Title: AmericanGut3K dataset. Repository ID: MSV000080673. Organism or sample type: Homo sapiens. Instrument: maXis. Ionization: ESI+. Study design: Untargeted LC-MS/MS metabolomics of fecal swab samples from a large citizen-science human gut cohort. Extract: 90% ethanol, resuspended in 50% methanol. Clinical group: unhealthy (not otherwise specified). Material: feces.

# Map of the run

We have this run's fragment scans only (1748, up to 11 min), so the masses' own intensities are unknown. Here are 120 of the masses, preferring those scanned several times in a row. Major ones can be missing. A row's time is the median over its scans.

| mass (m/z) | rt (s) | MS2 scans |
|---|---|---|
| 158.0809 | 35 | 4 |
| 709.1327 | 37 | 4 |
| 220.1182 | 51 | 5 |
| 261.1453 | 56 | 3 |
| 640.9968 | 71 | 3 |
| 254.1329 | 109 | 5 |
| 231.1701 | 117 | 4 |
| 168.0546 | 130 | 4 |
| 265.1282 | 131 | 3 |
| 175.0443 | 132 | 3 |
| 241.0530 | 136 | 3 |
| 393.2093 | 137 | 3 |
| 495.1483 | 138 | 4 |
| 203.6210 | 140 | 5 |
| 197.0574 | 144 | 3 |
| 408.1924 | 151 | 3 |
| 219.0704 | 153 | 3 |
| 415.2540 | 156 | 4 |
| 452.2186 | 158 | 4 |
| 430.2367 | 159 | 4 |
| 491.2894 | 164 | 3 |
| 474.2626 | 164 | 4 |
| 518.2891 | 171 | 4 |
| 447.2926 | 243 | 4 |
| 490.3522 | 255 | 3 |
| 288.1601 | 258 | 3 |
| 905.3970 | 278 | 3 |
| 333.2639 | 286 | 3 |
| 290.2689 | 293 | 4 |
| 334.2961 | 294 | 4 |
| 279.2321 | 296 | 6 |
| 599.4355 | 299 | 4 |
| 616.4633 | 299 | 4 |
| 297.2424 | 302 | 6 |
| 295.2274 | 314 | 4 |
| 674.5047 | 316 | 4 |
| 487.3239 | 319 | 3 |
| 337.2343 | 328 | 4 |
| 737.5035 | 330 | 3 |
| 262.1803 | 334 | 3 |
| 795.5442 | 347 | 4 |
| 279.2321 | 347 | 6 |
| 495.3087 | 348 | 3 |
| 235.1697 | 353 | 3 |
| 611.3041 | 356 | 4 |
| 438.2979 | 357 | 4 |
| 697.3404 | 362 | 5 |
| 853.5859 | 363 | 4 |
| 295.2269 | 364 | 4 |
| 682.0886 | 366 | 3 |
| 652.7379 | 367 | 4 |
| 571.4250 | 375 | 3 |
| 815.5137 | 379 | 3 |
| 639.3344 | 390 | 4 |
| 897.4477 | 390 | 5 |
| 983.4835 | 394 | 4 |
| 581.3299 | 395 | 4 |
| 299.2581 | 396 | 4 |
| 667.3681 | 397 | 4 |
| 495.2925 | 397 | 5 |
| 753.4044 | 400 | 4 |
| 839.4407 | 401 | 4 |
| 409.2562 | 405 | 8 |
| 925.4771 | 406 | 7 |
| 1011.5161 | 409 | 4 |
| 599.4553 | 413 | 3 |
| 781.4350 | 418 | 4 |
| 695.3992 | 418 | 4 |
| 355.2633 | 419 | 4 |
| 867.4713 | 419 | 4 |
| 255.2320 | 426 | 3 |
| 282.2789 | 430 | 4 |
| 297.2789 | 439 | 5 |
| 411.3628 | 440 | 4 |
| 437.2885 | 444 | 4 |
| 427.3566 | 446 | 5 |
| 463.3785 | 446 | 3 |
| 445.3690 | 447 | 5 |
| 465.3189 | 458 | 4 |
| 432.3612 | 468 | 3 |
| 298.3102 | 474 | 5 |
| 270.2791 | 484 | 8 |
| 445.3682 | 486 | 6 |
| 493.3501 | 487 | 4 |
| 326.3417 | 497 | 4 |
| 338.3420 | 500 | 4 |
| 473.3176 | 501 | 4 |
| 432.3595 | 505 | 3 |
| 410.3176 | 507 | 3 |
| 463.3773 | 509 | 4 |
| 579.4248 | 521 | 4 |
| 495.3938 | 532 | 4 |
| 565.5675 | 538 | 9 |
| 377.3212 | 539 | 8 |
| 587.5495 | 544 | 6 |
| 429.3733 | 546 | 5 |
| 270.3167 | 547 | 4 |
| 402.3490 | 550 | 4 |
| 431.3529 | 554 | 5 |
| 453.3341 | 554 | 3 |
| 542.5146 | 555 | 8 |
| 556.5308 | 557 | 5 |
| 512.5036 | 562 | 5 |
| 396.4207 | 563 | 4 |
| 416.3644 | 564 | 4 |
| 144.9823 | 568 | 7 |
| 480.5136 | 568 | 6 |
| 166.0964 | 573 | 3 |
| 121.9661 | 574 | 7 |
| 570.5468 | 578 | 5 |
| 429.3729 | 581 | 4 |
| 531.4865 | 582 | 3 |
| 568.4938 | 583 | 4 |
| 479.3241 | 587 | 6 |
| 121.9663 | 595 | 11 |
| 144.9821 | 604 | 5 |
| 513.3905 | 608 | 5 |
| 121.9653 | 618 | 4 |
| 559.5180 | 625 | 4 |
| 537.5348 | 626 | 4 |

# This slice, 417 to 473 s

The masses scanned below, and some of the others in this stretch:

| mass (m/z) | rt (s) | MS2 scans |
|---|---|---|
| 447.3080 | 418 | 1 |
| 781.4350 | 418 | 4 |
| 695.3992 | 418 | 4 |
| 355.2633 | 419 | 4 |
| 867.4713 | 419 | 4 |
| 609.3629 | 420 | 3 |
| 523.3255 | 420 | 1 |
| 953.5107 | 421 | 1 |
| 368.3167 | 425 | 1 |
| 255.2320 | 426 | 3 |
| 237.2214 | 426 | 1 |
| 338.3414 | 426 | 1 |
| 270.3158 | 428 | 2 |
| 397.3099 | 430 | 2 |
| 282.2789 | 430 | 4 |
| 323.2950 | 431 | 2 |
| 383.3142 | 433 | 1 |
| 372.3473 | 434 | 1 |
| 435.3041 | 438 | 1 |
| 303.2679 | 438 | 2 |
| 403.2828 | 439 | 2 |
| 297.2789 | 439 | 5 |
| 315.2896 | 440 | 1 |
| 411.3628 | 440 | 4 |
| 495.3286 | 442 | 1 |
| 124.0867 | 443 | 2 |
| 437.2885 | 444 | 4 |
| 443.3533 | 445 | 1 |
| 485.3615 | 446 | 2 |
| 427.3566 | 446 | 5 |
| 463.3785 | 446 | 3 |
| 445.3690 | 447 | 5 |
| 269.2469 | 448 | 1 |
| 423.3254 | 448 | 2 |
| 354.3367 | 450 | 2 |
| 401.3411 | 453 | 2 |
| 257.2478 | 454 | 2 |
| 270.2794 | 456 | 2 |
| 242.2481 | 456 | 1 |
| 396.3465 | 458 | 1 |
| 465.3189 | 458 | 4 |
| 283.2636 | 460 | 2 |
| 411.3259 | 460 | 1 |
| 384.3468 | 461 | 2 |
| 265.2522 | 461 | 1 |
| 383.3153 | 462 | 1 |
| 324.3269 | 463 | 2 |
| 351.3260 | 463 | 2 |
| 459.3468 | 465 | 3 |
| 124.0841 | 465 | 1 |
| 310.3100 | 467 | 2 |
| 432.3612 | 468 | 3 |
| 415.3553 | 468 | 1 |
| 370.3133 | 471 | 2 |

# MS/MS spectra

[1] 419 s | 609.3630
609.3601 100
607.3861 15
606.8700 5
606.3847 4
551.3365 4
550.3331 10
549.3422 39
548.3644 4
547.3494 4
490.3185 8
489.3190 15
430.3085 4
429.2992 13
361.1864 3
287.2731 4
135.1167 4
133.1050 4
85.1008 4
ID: Precursor loses C2H4O2 to 549.3422, C6H12O6 to 429.2992. By mass alone: 135.1167 C10H15+, 85.1008 C6H13+. Formula: undetermined. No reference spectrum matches.

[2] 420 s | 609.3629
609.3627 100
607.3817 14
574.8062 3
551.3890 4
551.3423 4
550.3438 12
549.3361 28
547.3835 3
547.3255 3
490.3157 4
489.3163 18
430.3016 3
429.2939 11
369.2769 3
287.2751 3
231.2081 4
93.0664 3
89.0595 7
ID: By mass alone: 89.0595 C4H9O2+. Possible markers: 89.0595 (polyethylene glycol unit). Formula: undetermined. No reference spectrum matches.

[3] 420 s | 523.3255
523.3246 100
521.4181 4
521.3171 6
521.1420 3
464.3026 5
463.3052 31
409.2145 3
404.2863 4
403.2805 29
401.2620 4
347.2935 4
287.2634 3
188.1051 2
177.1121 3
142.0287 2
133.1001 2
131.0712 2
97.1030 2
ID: Precursor loses C2H4O2 to 463.3052, C6H8O6 to 347.2935. Formula: undetermined. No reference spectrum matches.

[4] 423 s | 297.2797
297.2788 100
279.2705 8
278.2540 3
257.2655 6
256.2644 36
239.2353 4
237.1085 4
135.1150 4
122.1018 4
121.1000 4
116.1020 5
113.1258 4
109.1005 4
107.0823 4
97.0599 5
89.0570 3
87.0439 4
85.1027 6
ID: Composition C19H37O2+; not identified further. A better scan would help confirm this.

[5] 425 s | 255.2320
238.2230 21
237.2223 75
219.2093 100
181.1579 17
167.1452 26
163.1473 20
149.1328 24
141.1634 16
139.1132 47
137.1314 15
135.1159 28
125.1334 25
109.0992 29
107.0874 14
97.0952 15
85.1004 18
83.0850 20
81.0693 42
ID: Composition C16H31O2+; not identified further.

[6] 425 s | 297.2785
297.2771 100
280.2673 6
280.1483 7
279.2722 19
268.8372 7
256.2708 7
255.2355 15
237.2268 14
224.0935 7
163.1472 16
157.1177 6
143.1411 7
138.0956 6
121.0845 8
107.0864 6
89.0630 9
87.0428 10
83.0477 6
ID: Ion formula probably C19H37O2+.

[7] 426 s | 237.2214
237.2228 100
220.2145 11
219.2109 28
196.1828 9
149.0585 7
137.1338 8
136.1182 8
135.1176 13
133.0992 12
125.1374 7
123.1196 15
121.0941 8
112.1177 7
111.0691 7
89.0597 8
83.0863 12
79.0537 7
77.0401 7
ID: Precursor loses H2O to 219.2109. By mass alone: 83.0863 C6H11+, 79.0537 C6H7+. Formula: undetermined. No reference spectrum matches.

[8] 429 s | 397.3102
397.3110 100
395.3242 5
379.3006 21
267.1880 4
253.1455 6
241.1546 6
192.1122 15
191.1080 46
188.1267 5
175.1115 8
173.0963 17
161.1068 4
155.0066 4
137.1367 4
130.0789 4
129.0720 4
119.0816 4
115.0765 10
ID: Precursor loses H2O to 379.3006. Composition C27H41O2+; not identified further. A better scan would help confirm this.

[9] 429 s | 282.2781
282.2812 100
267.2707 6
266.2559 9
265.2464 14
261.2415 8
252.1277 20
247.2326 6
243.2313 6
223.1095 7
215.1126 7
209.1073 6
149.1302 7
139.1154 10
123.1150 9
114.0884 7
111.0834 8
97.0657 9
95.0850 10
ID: By mass alone: 95.0850 C7H11+. Formula: undetermined. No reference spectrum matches.

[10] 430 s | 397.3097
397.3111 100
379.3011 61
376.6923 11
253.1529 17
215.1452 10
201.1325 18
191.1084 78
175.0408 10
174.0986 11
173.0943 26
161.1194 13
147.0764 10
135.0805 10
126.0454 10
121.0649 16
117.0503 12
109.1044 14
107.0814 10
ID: Composition C27H41O2+; not identified further.

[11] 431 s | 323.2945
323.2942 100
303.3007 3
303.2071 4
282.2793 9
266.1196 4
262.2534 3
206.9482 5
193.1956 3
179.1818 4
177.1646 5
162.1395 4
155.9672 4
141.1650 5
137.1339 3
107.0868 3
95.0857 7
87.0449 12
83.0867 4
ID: Composition C21H39O2+; not identified further. A better scan would help confirm this.

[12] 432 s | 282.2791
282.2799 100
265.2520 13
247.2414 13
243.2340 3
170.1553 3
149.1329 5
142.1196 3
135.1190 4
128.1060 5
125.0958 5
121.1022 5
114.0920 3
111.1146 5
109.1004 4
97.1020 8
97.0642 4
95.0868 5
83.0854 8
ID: Precursor loses NH3 to 265.2520, H2O + NH3 to 247.2414. Tentatively the lipid FA 18:1 amide (C18H35NO, [M+H]+).

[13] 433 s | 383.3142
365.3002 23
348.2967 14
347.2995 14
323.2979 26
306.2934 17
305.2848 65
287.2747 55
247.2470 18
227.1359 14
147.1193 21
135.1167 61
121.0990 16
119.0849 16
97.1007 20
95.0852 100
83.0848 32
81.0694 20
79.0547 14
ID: Composition C23H43O4+; not identified further.

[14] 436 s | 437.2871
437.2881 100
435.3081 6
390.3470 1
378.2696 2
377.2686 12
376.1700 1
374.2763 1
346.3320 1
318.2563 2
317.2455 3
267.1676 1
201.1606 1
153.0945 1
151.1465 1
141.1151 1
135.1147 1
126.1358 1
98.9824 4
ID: Ion formula probably C23H42NaO6+.

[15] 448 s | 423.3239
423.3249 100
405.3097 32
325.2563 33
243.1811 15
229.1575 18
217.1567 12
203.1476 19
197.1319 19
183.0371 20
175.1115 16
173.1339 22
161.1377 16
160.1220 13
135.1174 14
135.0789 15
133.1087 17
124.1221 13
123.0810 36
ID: Ion formula probably C29H43O2+. A better scan would help confirm this.

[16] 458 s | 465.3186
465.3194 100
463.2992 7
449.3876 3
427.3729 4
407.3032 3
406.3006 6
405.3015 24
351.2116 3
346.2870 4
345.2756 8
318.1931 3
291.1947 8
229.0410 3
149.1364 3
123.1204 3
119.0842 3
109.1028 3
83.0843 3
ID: Ion formula probably C25H46NaO6+.

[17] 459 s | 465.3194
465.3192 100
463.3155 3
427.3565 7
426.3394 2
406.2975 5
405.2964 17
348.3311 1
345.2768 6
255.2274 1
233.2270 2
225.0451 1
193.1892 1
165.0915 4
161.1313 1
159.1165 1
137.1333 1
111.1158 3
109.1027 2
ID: Precursor loses C2H4O2 to 405.2964. Ion formula probably C25H46NaO6+. A better scan would help confirm this.

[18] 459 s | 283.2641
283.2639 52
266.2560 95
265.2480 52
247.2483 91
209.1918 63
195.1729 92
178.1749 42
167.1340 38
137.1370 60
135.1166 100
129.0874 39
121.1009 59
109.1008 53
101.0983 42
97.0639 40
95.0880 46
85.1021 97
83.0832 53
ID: Composition C18H35O2+; not identified further. Some main peaks are unassigned, so the spectrum may be mixed.

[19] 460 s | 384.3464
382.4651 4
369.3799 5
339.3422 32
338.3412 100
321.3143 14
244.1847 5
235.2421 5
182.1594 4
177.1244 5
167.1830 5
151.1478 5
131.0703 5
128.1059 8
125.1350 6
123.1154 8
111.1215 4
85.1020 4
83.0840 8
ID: Precursor loses CH2O2 to 338.3412. C23H46NO3+; most likely C23H45NO3 as [M+H]+. No structure assigned.
Chance of each structure for C23H45NO3 [M+H]+:
  2-amino-8-oxotricosanoic acid, CCCCCCCCCCCCCCCC(=O)CCCCCC(N)C(=O)O: 13%
  none of these: 87%

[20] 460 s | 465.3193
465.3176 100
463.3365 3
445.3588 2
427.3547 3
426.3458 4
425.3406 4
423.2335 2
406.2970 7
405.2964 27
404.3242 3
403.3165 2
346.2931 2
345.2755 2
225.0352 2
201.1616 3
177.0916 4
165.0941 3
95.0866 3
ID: Precursor loses C2H4O2 to 405.2964. Ion formula probably C25H46NaO6+. A better scan would help confirm this.

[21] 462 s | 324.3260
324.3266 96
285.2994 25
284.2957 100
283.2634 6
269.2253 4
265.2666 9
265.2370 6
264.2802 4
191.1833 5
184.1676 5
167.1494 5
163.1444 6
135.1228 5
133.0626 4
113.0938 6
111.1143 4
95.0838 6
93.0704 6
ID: C21H42NO+; most likely C21H41NO as [M+H]+. No structure assigned.

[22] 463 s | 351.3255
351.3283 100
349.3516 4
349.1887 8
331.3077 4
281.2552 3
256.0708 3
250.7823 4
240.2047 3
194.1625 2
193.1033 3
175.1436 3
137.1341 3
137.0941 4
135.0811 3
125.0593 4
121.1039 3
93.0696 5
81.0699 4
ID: By mass alone: 135.0811 C9H11O+, 93.0696 C7H9+, 81.0699 C6H9+. Formula: undetermined. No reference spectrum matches.

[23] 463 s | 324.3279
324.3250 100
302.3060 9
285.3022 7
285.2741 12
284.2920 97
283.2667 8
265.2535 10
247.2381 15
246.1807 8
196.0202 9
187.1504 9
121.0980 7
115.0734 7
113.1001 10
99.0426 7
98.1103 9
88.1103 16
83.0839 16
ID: Composition C21H42NO+; not identified further. A better scan would help confirm this.

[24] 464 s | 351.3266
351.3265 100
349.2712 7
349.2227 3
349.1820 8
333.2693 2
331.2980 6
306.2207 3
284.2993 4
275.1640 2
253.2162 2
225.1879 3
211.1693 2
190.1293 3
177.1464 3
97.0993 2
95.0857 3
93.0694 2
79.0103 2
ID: By mass alone: 95.0857 C7H11+, 93.0694 C7H9+. Formula: undetermined. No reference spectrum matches.

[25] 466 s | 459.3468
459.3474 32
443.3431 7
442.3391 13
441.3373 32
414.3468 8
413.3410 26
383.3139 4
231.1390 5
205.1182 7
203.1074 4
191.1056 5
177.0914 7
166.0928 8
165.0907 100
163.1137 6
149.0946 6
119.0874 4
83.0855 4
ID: Precursor loses H2O to 441.3373, CH2O2 to 413.3410. C29H47O4+; most likely C29H46O4 as [M+H]+. No structure assigned. Class: Prenol lipids.

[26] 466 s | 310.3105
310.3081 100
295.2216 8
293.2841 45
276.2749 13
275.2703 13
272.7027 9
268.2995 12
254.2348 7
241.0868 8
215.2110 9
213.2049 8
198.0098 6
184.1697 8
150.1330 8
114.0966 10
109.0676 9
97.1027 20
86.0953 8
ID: Precursor loses NH3 to 293.2841, C2H2O to 268.2995. C20H40NO+; most likely C20H39NO as [M+H]+. No structure assigned.

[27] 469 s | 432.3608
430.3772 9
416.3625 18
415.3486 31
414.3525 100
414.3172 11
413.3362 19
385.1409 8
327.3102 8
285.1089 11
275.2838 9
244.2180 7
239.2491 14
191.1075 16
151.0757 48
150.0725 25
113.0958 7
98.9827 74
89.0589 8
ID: Ion formula probably C26H46N3O2+. A better scan would help confirm this.

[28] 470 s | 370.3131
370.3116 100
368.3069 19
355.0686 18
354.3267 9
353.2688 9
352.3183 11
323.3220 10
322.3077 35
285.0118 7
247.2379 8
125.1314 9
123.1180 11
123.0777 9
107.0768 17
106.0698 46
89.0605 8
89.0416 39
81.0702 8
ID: Precursor loses CH4S to 322.3077. Ion formula probably C22H44NOS+.

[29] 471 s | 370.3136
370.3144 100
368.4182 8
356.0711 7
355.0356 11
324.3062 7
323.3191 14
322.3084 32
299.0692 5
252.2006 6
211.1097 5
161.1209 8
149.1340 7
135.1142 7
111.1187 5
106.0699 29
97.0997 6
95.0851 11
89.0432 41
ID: Precursor loses CH4S to 322.3084. Ion formula probably C22H44NOS+. A better scan would help confirm this.

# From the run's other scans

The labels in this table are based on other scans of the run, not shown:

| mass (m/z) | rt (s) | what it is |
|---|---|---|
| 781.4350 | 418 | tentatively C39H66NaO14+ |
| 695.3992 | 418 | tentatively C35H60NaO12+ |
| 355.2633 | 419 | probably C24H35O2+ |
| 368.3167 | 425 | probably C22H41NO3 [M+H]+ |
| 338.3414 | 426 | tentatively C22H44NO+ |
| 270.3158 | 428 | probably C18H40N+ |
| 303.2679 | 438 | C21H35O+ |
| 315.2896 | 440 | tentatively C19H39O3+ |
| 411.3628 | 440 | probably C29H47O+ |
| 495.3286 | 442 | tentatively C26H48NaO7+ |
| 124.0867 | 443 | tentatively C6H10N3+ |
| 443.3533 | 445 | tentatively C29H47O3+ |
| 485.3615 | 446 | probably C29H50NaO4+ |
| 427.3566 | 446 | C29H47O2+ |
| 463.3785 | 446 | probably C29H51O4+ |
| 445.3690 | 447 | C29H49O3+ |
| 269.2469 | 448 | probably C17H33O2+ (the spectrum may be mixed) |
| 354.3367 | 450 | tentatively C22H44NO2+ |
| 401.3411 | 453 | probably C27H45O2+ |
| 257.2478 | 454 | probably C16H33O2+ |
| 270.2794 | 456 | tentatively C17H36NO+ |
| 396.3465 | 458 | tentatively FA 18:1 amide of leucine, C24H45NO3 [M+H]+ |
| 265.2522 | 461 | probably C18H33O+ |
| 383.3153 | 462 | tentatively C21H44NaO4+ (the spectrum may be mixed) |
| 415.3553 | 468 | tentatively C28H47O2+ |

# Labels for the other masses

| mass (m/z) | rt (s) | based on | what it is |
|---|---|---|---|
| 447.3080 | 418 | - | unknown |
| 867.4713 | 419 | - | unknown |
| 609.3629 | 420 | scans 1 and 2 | unknown |
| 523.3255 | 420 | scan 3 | unknown |
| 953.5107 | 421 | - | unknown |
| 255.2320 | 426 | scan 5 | probably C16H31O2+ |
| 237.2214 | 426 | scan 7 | unknown |
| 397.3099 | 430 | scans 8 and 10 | probably C27H41O2+ |
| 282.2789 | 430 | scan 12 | tentatively FA 18:1 amide, C18H35NO [M+H]+, usually a lab contaminant |
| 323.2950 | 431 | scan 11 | probably C21H39O2+ |
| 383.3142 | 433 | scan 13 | C23H43O4+ |
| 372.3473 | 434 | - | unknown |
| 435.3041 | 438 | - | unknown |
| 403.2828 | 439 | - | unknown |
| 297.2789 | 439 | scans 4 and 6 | probably C19H37O2+ |
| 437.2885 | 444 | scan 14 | tentatively C23H42NaO6+ |
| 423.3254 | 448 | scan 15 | tentatively C29H43O2+ |
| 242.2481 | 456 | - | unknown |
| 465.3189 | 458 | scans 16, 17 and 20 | tentatively C25H46NaO6+ |
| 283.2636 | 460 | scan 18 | probably C18H35O2+ (the spectrum may be mixed) |
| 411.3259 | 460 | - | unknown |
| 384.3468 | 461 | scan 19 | probably C23H45NO3 [M+H]+ |
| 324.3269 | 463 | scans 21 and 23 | probably C21H41NO [M+H]+ |
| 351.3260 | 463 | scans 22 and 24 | unknown |
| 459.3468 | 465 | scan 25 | probably C29H46O4 [M+H]+ |
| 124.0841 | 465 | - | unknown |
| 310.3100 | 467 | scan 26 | probably C20H39NO [M+H]+ |
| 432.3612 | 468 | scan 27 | tentatively C26H46N3O2+ |
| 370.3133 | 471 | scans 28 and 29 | tentatively C22H44NOS+ |